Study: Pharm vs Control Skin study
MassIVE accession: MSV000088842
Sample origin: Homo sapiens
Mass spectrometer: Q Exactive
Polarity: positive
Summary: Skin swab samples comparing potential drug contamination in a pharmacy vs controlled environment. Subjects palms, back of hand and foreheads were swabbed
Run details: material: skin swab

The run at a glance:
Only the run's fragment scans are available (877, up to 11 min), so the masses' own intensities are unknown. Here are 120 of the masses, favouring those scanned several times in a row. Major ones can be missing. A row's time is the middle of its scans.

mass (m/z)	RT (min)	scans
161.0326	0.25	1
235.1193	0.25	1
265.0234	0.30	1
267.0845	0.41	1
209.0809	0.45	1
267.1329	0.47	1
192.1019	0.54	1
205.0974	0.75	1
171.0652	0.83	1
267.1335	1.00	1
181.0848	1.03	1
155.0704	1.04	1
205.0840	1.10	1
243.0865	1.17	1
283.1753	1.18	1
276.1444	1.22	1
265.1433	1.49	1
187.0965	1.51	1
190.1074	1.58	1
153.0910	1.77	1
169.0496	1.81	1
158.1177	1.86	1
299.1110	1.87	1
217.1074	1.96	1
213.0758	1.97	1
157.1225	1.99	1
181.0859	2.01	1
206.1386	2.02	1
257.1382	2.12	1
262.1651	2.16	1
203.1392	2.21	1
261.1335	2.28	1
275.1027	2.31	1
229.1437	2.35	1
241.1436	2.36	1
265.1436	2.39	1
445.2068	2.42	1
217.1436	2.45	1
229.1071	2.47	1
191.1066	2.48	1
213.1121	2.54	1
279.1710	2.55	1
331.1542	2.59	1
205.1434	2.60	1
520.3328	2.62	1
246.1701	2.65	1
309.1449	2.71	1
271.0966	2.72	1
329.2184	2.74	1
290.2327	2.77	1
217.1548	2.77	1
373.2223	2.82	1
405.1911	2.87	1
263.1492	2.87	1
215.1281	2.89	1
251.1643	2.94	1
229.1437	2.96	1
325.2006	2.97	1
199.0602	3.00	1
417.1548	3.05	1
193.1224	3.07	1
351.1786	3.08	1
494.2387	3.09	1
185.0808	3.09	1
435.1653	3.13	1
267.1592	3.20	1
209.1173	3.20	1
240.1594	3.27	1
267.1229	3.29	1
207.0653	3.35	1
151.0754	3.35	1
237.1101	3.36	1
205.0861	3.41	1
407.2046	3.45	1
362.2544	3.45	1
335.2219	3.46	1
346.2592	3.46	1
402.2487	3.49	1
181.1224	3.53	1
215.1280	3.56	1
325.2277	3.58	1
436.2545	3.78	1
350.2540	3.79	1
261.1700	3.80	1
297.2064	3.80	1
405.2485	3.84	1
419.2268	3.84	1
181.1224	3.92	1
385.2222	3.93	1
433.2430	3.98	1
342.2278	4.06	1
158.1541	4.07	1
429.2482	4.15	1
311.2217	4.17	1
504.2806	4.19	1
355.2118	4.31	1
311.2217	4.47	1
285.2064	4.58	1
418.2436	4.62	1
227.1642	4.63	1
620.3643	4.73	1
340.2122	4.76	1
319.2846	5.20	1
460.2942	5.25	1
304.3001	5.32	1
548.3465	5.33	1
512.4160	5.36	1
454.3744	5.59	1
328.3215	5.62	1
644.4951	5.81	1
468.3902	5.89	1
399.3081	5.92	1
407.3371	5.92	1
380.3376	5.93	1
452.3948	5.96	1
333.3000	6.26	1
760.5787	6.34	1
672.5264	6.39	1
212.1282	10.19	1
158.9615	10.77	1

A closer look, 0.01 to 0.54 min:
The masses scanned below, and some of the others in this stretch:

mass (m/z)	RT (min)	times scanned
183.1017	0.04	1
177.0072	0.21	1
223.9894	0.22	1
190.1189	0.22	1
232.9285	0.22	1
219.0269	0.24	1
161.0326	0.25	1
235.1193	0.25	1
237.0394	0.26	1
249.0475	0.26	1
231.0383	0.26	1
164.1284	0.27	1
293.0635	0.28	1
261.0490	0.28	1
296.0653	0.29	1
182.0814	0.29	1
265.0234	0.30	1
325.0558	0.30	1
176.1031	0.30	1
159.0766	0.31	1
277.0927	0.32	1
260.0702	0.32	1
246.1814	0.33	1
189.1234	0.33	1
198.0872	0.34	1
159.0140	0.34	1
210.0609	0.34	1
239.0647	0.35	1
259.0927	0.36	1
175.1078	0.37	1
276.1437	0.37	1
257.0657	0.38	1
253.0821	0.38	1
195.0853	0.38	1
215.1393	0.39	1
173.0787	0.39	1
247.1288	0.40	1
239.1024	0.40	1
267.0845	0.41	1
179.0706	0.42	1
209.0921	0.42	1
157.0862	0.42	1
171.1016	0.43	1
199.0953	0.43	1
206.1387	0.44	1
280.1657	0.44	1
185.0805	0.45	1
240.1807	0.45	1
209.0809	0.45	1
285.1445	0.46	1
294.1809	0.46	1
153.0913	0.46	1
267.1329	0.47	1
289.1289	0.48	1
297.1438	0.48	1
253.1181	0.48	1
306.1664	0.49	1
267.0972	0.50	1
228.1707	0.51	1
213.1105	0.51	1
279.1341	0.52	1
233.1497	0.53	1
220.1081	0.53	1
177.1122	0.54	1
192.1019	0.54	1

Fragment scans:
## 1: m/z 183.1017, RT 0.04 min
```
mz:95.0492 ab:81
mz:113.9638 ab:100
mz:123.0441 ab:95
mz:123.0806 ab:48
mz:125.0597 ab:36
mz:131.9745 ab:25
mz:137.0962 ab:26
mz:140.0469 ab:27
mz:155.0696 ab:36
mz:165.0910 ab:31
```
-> C10H15O3+; most likely C10H14O3 as [M+H]+. No structure assigned. (p = 0.81).
Fragment ions: 165.0910 C10H13O2+ (loss of H2O); 155.0696 C8H11O3+ (loss of C2H4); 140.0469 C7H8O3+•; 137.0962 C9H13O+ (loss of CH2O2); 125.0597 C7H9O2+ (loss of C3H6O); 123.0806 C8H11O+ (loss of C2H4O2); 123.0441 C7H7O2+ (loss of C3H8O); 95.0492 C6H7O+ (loss of C4H8O2)

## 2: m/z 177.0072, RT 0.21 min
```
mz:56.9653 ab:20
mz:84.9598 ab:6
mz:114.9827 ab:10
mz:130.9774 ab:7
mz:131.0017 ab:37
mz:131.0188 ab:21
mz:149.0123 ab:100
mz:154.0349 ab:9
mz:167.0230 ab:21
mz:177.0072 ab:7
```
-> Probably not a sample metabolite as such: calcium adduct ion, CaC4H9O5+. A better scan would help confirm this. (p = 0.95)

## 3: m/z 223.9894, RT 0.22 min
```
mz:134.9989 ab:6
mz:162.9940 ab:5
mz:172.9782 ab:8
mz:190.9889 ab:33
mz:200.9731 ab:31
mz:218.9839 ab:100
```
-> Likely metal adduct ion. (p = 0.58)

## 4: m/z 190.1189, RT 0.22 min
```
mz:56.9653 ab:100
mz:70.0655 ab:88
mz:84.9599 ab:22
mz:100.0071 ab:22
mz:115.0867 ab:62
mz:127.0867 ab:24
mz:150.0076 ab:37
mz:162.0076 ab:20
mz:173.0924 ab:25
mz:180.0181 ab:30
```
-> C7H16N3O3+; most likely C7H15N3O3 as [M+H]+. No structure assigned. Some main peaks are unassigned, so the spectrum may be mixed.

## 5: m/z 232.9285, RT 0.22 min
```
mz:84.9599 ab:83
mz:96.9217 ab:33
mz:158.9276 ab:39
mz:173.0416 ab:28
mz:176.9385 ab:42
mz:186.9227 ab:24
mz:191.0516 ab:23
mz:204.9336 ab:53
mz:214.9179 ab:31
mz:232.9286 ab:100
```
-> Likely inorganic or metal-containing ion. (p = 0.80)

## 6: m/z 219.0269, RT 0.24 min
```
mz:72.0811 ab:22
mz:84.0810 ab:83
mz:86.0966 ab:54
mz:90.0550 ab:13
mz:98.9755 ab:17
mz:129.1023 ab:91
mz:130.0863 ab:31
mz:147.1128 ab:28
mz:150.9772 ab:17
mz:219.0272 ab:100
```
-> By mass alone: 90.0550 C3H8NO2+.

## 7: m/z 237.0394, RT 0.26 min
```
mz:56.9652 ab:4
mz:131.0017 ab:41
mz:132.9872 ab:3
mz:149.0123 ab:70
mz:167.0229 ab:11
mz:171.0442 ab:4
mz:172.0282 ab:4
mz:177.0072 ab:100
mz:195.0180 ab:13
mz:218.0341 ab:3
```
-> Likely metal adduct ion. (p = 0.74)

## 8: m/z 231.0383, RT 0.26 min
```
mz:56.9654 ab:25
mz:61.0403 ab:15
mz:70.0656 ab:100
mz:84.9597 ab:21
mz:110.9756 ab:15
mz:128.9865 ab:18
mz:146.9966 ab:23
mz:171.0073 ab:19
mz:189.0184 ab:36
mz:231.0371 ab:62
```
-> Not annotated.

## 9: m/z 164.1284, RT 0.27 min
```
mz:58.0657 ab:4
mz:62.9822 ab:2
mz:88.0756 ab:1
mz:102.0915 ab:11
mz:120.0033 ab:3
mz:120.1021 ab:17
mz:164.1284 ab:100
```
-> [M]+ of C7H18NO3, probably tris(2-hydroxyethyl)-methylazanium, C[N+](CCO)(CCO)CCO. (p = 0.73). Likely class: Organonitrogen compounds.
Ranked candidates for C7H18NO3 [M]+: tris(2-hydroxyethyl)-methylazanium, C[N+](CCO)(CCO)CCO: 0.73; none of these: 0.27
Fragment ions: 164.1284 precursor; 120.1021 C5H14NO2+ (loss of C2H4O); 102.0915 C5H12NO+ (loss of C2H6O2); 58.0657 C3H8N+ (loss of C4H10O3)

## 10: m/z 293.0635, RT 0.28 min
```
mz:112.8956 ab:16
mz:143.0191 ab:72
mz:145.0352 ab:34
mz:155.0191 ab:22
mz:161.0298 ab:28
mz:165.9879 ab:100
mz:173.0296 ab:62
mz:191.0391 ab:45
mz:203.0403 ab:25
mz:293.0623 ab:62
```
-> Unassigned.

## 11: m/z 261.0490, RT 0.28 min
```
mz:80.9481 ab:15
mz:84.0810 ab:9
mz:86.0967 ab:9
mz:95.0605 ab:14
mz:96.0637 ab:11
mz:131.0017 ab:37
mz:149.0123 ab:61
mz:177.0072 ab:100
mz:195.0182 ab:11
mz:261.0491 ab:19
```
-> By mass alone: 95.0605 C5H7N2+.

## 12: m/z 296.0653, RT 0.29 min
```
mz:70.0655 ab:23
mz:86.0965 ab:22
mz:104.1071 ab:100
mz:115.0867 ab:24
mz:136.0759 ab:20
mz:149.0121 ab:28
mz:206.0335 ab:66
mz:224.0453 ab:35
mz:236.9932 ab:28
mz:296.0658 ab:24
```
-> [M+K]+ of C8H20NO6P, probably Glycero-3-phosphocholine, C[N+](C)(C)CCOP(=O)([O-])OCC(O)CO. (p = 0.82). Likely class: Glycerophospholipids. A better scan would help confirm this.
Ranked candidates for C8H20NO6P [M+K]+: Glycero-3-phosphocholine, C[N+](C)(C)CCOP(=O)([O-])OCC(O)CO: 0.82; none of these: 0.18
Fragment ions: 296.0658 precursor; 236.9932 C5H11KO6P+ (loss of C3H9N); 224.0453 C5H16KNO4P+ (loss of C3H4O2); 136.0759 C8H10NO+; 104.1071 C5H14NO+ choline; 86.0965 C5H12N+; 70.0655 C4H8N+

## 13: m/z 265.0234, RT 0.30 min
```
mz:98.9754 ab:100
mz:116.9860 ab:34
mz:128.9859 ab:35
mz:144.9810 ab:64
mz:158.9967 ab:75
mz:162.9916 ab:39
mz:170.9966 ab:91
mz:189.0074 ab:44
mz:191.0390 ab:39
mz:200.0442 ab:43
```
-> Probably not a sample metabolite as such: calcium adduct ion, CaC7H13O8+. (p = 0.97)

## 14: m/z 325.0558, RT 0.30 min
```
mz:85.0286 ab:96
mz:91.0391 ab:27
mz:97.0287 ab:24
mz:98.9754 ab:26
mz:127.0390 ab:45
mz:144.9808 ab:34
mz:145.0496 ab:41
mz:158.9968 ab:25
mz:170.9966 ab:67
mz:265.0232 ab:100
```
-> By mass alone: 145.0496 C6H9O4+, 127.0390 C6H7O3+, 97.0287 C5H5O2+, 91.0391 C3H7O3+, 85.0286 C4H5O2+.

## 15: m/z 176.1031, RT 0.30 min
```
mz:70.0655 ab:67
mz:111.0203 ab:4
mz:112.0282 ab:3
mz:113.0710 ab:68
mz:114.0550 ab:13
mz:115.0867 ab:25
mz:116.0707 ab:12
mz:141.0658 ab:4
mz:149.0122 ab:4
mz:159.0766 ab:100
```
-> Putatively Citrulline (C6H13N3O3, [M+H]+): NC(=O)NCCCC(N)C(=O)O. (Organic acids and derivatives > Carboxylic acids and derivatives).
Fragment ions: 159.0766 C6H11N2O3+ (loss of NH3); 141.0658 C6H9N2O2+ (loss of H2O + NH3); 116.0707 C5H10NO2+ (loss of CH4N2O); 115.0867 C5H11N2O+ (loss of CH3NO2); 114.0550 C5H8NO2+ (loss of CH6N2O); 113.0710 C5H9N2O+ (loss of CH5NO2); 70.0655 C4H8N+ (loss of C2H6N2O3)

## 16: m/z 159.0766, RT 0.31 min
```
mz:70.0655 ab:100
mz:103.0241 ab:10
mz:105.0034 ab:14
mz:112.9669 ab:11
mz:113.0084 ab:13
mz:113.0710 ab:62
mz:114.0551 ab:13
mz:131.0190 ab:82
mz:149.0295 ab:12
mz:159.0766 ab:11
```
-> Appears at about the same time as scan 15, and the two masses fit one molecule, C6H13N3O3, as [M+H]+ there and [M+H-NH3]+ here. The ion is then C6H11N2O3+.
Fragment ions: 159.0766 precursor; 114.0551 C5H8NO2+ (loss of CH3NO); 113.0710 C5H9N2O+ (loss of CH2O2); 70.0655 C4H8N+ (loss of C2H3NO3)

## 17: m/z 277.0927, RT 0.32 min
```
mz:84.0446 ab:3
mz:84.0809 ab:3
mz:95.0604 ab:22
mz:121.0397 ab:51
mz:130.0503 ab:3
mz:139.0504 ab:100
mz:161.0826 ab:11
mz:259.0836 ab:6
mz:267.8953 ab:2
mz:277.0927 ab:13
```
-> Best ion formula, uncertain: C12H13N4O4+. (p = 0.55).
Fragment ions: 277.0927 precursor; 259.0836 C12H11N4O3+ (loss of H2O); 161.0826 C8H9N4+ (loss of C4H4O4); 139.0504 C6H7N2O2+ (loss of C6H6N2O2); 121.0397 C6H5N2O+ (loss of C6H8N2O3); 95.0604 C5H7N2+ (loss of C7H6N2O4)

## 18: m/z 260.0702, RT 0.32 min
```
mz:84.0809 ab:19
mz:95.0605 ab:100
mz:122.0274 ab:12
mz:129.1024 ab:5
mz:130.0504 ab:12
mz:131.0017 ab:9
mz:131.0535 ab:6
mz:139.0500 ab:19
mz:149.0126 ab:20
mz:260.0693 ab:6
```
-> Best ion formula, uncertain: C9H14N3O4S+. (p = 0.61).
Ranked candidates for C9H13N3O4S [M+H]+: NC(CSC(CC(=O)O)c1c[nH]cn1)C(=O)O: 0.49; none of these: 0.51
Fragment ions: 260.0693 precursor; 139.0500 C6H7N2O2+ (loss of C3H7NO2S); 131.0535 C6H11OS+ (loss of C3H3N3O3); 130.0504 C5H8NO3+ (loss of C4H6N2OS); 129.1024 C6H13N2O+ (loss of C3HNO3S); 122.0274 C3H8NO2S+ (loss of C6H6N2O2); 95.0605 C5H7N2+ (loss of C4H7NO4S); 84.0809 C5H10N+ (loss of C4H4N2O4S)

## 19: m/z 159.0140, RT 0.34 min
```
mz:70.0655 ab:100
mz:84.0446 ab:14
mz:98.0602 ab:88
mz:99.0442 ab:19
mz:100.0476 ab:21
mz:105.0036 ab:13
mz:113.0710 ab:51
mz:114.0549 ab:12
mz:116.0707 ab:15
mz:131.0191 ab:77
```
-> Precursor loses CO to 131.0191.

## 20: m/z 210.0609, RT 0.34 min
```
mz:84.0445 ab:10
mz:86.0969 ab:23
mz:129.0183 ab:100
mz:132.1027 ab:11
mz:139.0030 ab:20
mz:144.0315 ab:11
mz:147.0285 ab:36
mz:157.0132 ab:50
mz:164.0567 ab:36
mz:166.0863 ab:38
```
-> Ion formula C6H12NO7+; adduct and structure open. (p = 1.00). Likely class: Carboxylic acids and derivatives.
Fragment ions: 157.0132 C6H5O5+ (loss of 2 H2O + NH3); 147.0285 C5H7O5+ (loss of CH5NO2); 129.0183 C5H5O4+

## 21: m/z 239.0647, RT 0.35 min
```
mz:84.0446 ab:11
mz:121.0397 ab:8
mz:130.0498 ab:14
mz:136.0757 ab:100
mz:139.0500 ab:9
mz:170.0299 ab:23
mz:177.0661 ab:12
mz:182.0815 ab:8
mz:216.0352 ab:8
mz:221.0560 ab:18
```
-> Best ion formula, uncertain: C8H12N2NaO5+. This ion alone may not settle the call. Some main peaks are unassigned, so the spectrum may be mixed.

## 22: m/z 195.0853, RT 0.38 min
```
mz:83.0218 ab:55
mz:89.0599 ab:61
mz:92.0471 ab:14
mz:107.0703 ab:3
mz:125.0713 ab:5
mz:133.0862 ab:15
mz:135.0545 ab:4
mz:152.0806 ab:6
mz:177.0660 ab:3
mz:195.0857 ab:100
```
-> C6H12N4NaO2+; most likely C6H12N4O2 as [M+Na]+. No structure assigned. (p = 0.73).
Ranked candidates for C6H12N4O2 [M+Na]+: NC(=O)NC1CCCN1C(N)=O (in silico): 0.16; Crotonylidene diurea, CC1CC(NC(N)=O)NC(=O)N1: 0.10; none of these: 0.74
Fragment ions: 195.0857 precursor; 125.0713 C6H9N2O+ (loss of H3N2NaO); 92.0471 C4H7NNa+ (loss of C2H5N3O2); 89.0599 C4H9O2+ (loss of C2H3N4Na)

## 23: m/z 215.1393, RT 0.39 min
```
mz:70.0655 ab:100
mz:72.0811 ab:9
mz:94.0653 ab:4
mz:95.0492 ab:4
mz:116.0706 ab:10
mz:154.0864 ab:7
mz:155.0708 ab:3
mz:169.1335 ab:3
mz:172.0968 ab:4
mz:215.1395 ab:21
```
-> C10H19N2O3+; most likely C10H18N2O3 as [M+H]+. No structure assigned. (p = 0.97). Likely class: Carboxylic acids and derivatives.
Ranked candidates for C10H18N2O3 [M+H]+: H-Pro-Val-OH, CC(C)C(NC(=O)C1CCCN1)C(=O)O: 0.11; none of these: 0.89
Fragment ions: 215.1395 precursor; 154.0864 C8H12NO2+ (loss of C2H7NO); 116.0706 C5H10NO2+ (loss of C5H9NO); 94.0653 C6H8N+ (loss of C4H11NO3); 72.0811 C4H10N+ (loss of C6H9NO3); 70.0655 C4H8N+ (loss of C6H11NO3)

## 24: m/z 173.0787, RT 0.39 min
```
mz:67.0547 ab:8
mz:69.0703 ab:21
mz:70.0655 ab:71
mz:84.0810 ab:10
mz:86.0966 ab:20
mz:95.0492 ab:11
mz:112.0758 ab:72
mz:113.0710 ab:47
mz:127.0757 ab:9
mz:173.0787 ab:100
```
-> By mass alone: 113.0710 C5H9N2O+, 70.0655 C4H8N+. Often a marker: 70.0655 (proline immonium); isomers are possible.

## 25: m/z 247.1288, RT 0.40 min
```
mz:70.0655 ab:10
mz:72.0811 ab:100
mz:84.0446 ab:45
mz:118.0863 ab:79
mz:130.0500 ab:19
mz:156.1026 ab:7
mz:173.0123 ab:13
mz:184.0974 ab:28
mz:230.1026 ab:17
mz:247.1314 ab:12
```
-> [M+H]+ of C10H18N2O5; best candidate, uncertain: gamma-glutamylvaline, CC(C)C(NC(=O)CCC(N)C(=O)O)C(=O)O. (p = 0.70). Likely class: Carboxylic acids and derivatives.
Ranked candidates for C10H18N2O5 [M+H]+: gamma-glutamylvaline, CC(C)C(NC(=O)CCC(N)C(=O)O)C(=O)O: 0.70; 2-amino-5-[[(1S)-1-carboxybutyl]amino]-5-oxopentanoic acid, CCCC(NC(=O)CCC(N)C(=O)O)C(=O)O: 0.04; none of these: 0.26
Fragment ions: 247.1314 precursor; 230.1026 C10H16NO5+ (loss of NH3); 184.0974 C9H14NO3+ (loss of CH5NO2); 156.1026 C8H14NO2+ (loss of C2H5NO3); 130.0500 C5H8NO3+ (loss of C5H11NO2); 118.0863 C5H12NO2+ (loss of C5H7NO3); 84.0446 C4H6NO+ (loss of C6H13NO4); 72.0811 C4H10N+ (loss of C6H9NO5); 70.0655 C4H8N+ (loss of C6H11NO5)

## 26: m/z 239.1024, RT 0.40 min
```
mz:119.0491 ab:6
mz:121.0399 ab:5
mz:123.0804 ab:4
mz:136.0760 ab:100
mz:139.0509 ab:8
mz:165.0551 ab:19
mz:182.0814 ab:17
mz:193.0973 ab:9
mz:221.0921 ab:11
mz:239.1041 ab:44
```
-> [M+H]+ of C11H14N2O4; probably Gly-Tyr, NCC(=O)NC(Cc1ccc(O)cc1)C(=O)O or a near isomer. (p = 0.79). Likely class: Carboxylic acids and derivatives.
Fragment ions: 239.1041 precursor; 221.0921 C11H13N2O3+ (loss of H2O); 193.0973 C10H13N2O2+ (loss of CH2O2); 182.0814 C9H12NO3+ (loss of C2H3NO); 165.0551 C9H9O3+ (loss of C2H6N2O); 139.0509 C6H7N2O2+ (loss of C5H8O2); 136.0760 C8H10NO+ (loss of C3H5NO3); 123.0804 C8H11O+ (loss of C3H4N2O3); 121.0399 C6H5N2O+ (loss of C5H10O3); 119.0491 C8H7O+ (loss of C3H8N2O3)

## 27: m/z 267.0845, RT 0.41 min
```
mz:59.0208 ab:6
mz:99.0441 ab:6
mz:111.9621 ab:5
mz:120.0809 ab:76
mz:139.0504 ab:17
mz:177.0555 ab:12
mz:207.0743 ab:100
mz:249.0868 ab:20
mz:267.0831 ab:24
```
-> By mass alone: 139.0504 C6H7N2O2+, 120.0809 C8H10N+, 99.0441 C5H7O2+. Often a marker: 120.0809 (phenylalanine immonium); isomers are possible.

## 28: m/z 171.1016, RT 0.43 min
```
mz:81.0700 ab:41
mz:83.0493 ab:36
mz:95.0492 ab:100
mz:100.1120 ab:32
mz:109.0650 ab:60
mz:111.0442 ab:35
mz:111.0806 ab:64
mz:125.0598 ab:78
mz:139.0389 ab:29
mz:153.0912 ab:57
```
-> Precursor loses H2O to 153.0912, C2H6O to 125.0598, C2H4O2 to 111.0806. By mass alone: 153.0912 C9H13O2+, 125.0598 C7H9O2+, 111.0806 C7H11O+, 111.0442 C6H7O2+, 109.0650 C7H9O+, 95.0492 C6H7O+, 83.0493 C5H7O+, 81.0700 C6H9+.

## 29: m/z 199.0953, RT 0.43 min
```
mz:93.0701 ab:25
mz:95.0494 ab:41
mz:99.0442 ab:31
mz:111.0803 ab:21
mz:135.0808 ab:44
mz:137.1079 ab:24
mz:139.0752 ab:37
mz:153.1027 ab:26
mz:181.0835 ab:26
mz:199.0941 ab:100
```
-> Precursor loses C2H4O2 to 139.0752. By mass alone: 153.1027 C8H13N2O+, 135.0808 C9H11O+, 111.0803 C7H11O+, 99.0442 C5H7O2+, 95.0494 C6H7O+, 93.0701 C7H9+.

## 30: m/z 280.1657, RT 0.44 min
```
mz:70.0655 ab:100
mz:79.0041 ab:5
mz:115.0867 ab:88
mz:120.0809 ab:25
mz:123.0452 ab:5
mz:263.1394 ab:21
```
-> C14H22N3O3+; most likely C14H21N3O3 as [M+H]+. No structure assigned. (p = 1.00). Likely class: Carboxylic acids and derivatives.
Ranked candidates for C14H21N3O3 [M+H]+: 2-[[(2R)-2,5-diaminopentanoyl]amino]-3-phenylpropanoic acid, NCCCC(N)C(=O)NC(Cc1ccccc1)C(=O)O (in silico): 0.16; none of these: 0.84
Fragment ions: 263.1394 C14H19N2O3+ (loss of NH3); 120.0809 C8H10N+ (loss of C6H12N2O3); 115.0867 C5H11N2O+ (loss of C9H11NO2); 70.0655 C4H8N+

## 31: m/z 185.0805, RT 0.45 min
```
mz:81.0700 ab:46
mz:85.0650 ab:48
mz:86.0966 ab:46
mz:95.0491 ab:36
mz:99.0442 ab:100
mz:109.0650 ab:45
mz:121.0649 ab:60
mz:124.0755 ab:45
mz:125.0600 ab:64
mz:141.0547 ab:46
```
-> Precursor loses C2H4O2 to 125.0600, CH2O2 + H2O to 121.0649. By mass alone: 141.0547 C7H9O3+, 125.0600 C7H9O2+, 124.0755 C7H10NO+, 121.0649 C8H9O+, 109.0650 C7H9O+, 99.0442 C5H7O2+, 95.0491 C6H7O+, 85.0650 C5H9O+, 81.0700 C6H9+.

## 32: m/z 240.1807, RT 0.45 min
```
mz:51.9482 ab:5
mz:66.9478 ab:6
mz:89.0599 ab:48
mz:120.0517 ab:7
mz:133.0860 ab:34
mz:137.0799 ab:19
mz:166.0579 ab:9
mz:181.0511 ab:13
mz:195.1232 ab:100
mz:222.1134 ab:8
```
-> [M+NH4]+ of C10H22O5; best candidate, uncertain: 3,6,9,12-Tetraoxatetradecan-1-ol, CCOCCOCCOCCOCCO. (p = 0.58). Likely class: Organooxygen compounds. A better scan would help confirm this.
Ranked candidates for C10H22O5 [M+NH4]+: 3,6,9,12-Tetraoxatetradecan-1-ol, CCOCCOCCOCCOCCO: 0.58; none of these: 0.42
Fragment ions: 195.1232 C8H19O5+ (loss of C2H7N); 89.0599 C4H9O2+

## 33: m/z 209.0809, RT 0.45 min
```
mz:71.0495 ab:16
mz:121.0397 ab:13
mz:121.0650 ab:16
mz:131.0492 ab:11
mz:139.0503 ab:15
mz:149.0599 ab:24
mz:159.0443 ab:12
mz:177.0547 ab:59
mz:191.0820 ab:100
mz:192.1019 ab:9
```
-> Ion formula C11H13O4+; adduct and structure open. (p = 1.00).
Fragment ions: 177.0547 C10H9O3+ (loss of CH4O); 159.0443 C10H7O2+; 149.0599 C9H9O2+ (loss of C2H4O2); 131.0492 C9H7O+ (loss of C2H6O3); 121.0650 C8H9O+ (loss of C3H4O3); 71.0495 C4H7O+ (loss of C7H6O3)

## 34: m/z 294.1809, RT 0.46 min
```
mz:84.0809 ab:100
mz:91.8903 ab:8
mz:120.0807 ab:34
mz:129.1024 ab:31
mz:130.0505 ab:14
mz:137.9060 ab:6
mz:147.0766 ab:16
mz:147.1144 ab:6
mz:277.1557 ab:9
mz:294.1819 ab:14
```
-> C15H24N3O3+; most likely C15H23N3O3 as [M+H]+. No structure assigned. (p = 0.98). Likely class: Carboxylic acids and derivatives.
Ranked candidates for C15H23N3O3 [M+H]+: Lysylphenylalanine, NCCCCC(N)C(=O)NC(Cc1ccccc1)C(=O)O: 0.47; phenylalanyllysine, NCCCCC(NC(=O)C(N)Cc1ccccc1)C(=O)O: 0.11; none of these: 0.42
Fragment ions: 294.1819 precursor; 277.1557 C15H21N2O3+ (loss of NH3); 147.0766 C5H11N2O3+ (loss of C10H13N); 130.0505 C5H8NO3+ (loss of C10H16N2); 129.1024 C6H13N2O+ (loss of C9H11NO2); 120.0807 C8H10N+ (loss of C7H14N2O3); 84.0809 C5H10N+

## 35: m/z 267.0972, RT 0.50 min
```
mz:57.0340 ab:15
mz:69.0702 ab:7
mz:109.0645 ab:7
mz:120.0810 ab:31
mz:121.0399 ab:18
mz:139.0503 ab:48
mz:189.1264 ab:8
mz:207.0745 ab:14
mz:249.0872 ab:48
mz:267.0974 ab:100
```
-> Ion formula C12H15N2O5+; adduct and structure open. (p = 0.97).
Fragment ions: 267.0974 precursor; 249.0872 C12H13N2O4+ (loss of H2O); 139.0503 C6H7N2O2+ (loss of C6H8O3); 121.0399 C6H5N2O+ (loss of C6H10O4); 120.0810 C8H10N+ (loss of C4H5NO5); 109.0645 C7H9O+ (loss of C5H6N2O4); 69.0702 C5H9+ (loss of C7H6N2O5); 57.0340 C3H5O+

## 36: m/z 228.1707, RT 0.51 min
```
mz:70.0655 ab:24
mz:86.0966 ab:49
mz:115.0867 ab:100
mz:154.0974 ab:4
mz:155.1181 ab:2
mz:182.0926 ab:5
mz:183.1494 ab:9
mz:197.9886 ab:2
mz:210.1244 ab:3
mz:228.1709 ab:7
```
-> C11H22N3O2+; most likely C11H21N3O2 as [M+H]+. No structure assigned. (p = 0.95). Likely class: Carboxylic acids and derivatives.
Ranked candidates for C11H21N3O2 [M+H]+: 1-[(2S)-2-amino-3-methylpentanoyl]pyrrolidine-2-carboxamide, CCC(C)C(N)C(=O)N1CCCC1C(N)=O: 0.06; 1-[(2S)-2-amino-4-methylpentanoyl]pyrrolidine-2-carboxamide, CC(C)CC(N)C(=O)N1CCCC1C(N)=O: 0.05; none of these: 0.89
Fragment ions: 228.1709 precursor; 183.1494 C10H19N2O+ (loss of CH3NO); 154.0974 C7H12N3O+ (loss of C4H10O); 115.0867 C5H11N2O+ (loss of C6H11NO); 86.0966 C5H12N+ (loss of C6H10N2O2); 70.0655 C4H8N+ (loss of C7H14N2O2)

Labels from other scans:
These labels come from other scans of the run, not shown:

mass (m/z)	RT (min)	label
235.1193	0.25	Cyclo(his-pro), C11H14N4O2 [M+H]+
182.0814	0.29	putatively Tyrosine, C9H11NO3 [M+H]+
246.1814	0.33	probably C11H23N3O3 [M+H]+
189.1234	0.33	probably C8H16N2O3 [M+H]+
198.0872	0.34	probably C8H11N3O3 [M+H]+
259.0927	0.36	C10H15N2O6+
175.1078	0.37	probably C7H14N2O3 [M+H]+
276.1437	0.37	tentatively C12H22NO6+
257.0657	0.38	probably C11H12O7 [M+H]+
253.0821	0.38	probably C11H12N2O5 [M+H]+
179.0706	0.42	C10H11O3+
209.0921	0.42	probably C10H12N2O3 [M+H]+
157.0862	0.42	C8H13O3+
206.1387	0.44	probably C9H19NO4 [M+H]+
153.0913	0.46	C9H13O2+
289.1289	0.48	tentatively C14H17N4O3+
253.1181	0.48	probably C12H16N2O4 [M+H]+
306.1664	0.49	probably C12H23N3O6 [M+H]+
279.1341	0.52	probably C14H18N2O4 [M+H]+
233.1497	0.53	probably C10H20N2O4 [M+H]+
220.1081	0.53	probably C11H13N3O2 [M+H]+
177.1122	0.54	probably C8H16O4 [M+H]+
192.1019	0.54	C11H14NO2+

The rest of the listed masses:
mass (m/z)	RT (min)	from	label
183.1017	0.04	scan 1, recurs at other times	probably C10H14O3 [M+H]+ (perhaps background, or a peak's tail)
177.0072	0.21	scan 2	probably a calcium adduct ion
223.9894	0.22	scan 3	probably a metal adduct ion
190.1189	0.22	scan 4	probably C7H15N3O3 [M+H]+ (the spectrum may be mixed)
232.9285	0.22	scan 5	probably an inorganic or metal-containing ion
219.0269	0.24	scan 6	unassigned
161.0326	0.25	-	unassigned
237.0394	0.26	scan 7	probably a metal adduct ion
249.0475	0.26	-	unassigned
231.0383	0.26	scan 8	unassigned
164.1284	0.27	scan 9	likely tris(2-hydroxyethyl)-methylazanium, C7H18NO3 [M]+, usually a lab contaminant
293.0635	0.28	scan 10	unassigned
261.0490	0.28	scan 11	unassigned
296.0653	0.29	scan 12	likely Glycero-3-phosphocholine, C8H20NO6P [M+K]+
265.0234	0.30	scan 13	probably a calcium adduct ion
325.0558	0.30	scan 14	unassigned
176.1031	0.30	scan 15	putatively Citrulline, C6H13N3O3 [M+H]+
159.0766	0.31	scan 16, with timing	probably [M+H-NH3]+ of the molecule that gives 176.1031 (putatively Citrulline)
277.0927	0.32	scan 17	tentatively C12H13N4O4+
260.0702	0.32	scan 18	tentatively C9H14N3O4S+
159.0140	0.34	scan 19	unassigned
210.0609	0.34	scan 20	C6H12NO7+
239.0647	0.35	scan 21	tentatively C8H12N2NaO5+ (the spectrum may be mixed)
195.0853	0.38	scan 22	probably C6H12N4O2 [M+Na]+
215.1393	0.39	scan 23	probably C10H18N2O3 [M+H]+
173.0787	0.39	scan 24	unassigned
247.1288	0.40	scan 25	tentatively gamma-glutamylvaline, C10H18N2O5 [M+H]+
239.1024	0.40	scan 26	likely Gly-Tyr or an isomer, C11H14N2O4 [M+H]+
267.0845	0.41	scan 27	unassigned
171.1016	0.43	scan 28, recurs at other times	unassigned (perhaps background, or a peak's tail)
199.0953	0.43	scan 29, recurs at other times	unassigned (perhaps background, or a peak's tail)
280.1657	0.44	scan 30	probably C14H21N3O3 [M+H]+
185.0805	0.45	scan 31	unassigned
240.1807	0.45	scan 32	tentatively 3,6,9,12-Tetraoxatetradecan-1-ol, C10H22O5 [M+NH4]+, usually a lab contaminant
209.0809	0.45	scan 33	C11H13O4+
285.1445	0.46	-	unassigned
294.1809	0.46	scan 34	probably C15H23N3O3 [M+H]+
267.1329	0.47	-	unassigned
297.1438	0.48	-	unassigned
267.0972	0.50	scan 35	C12H15N2O5+
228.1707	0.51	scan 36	probably C11H21N3O2 [M+H]+
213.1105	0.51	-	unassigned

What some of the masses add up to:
- At 0.30 min, 2 masses probably come from one molecule, putatively Citrulline (C6H13N3O3): 176.1031 [M+H]+ and 159.0766 [M+H-NH3]+.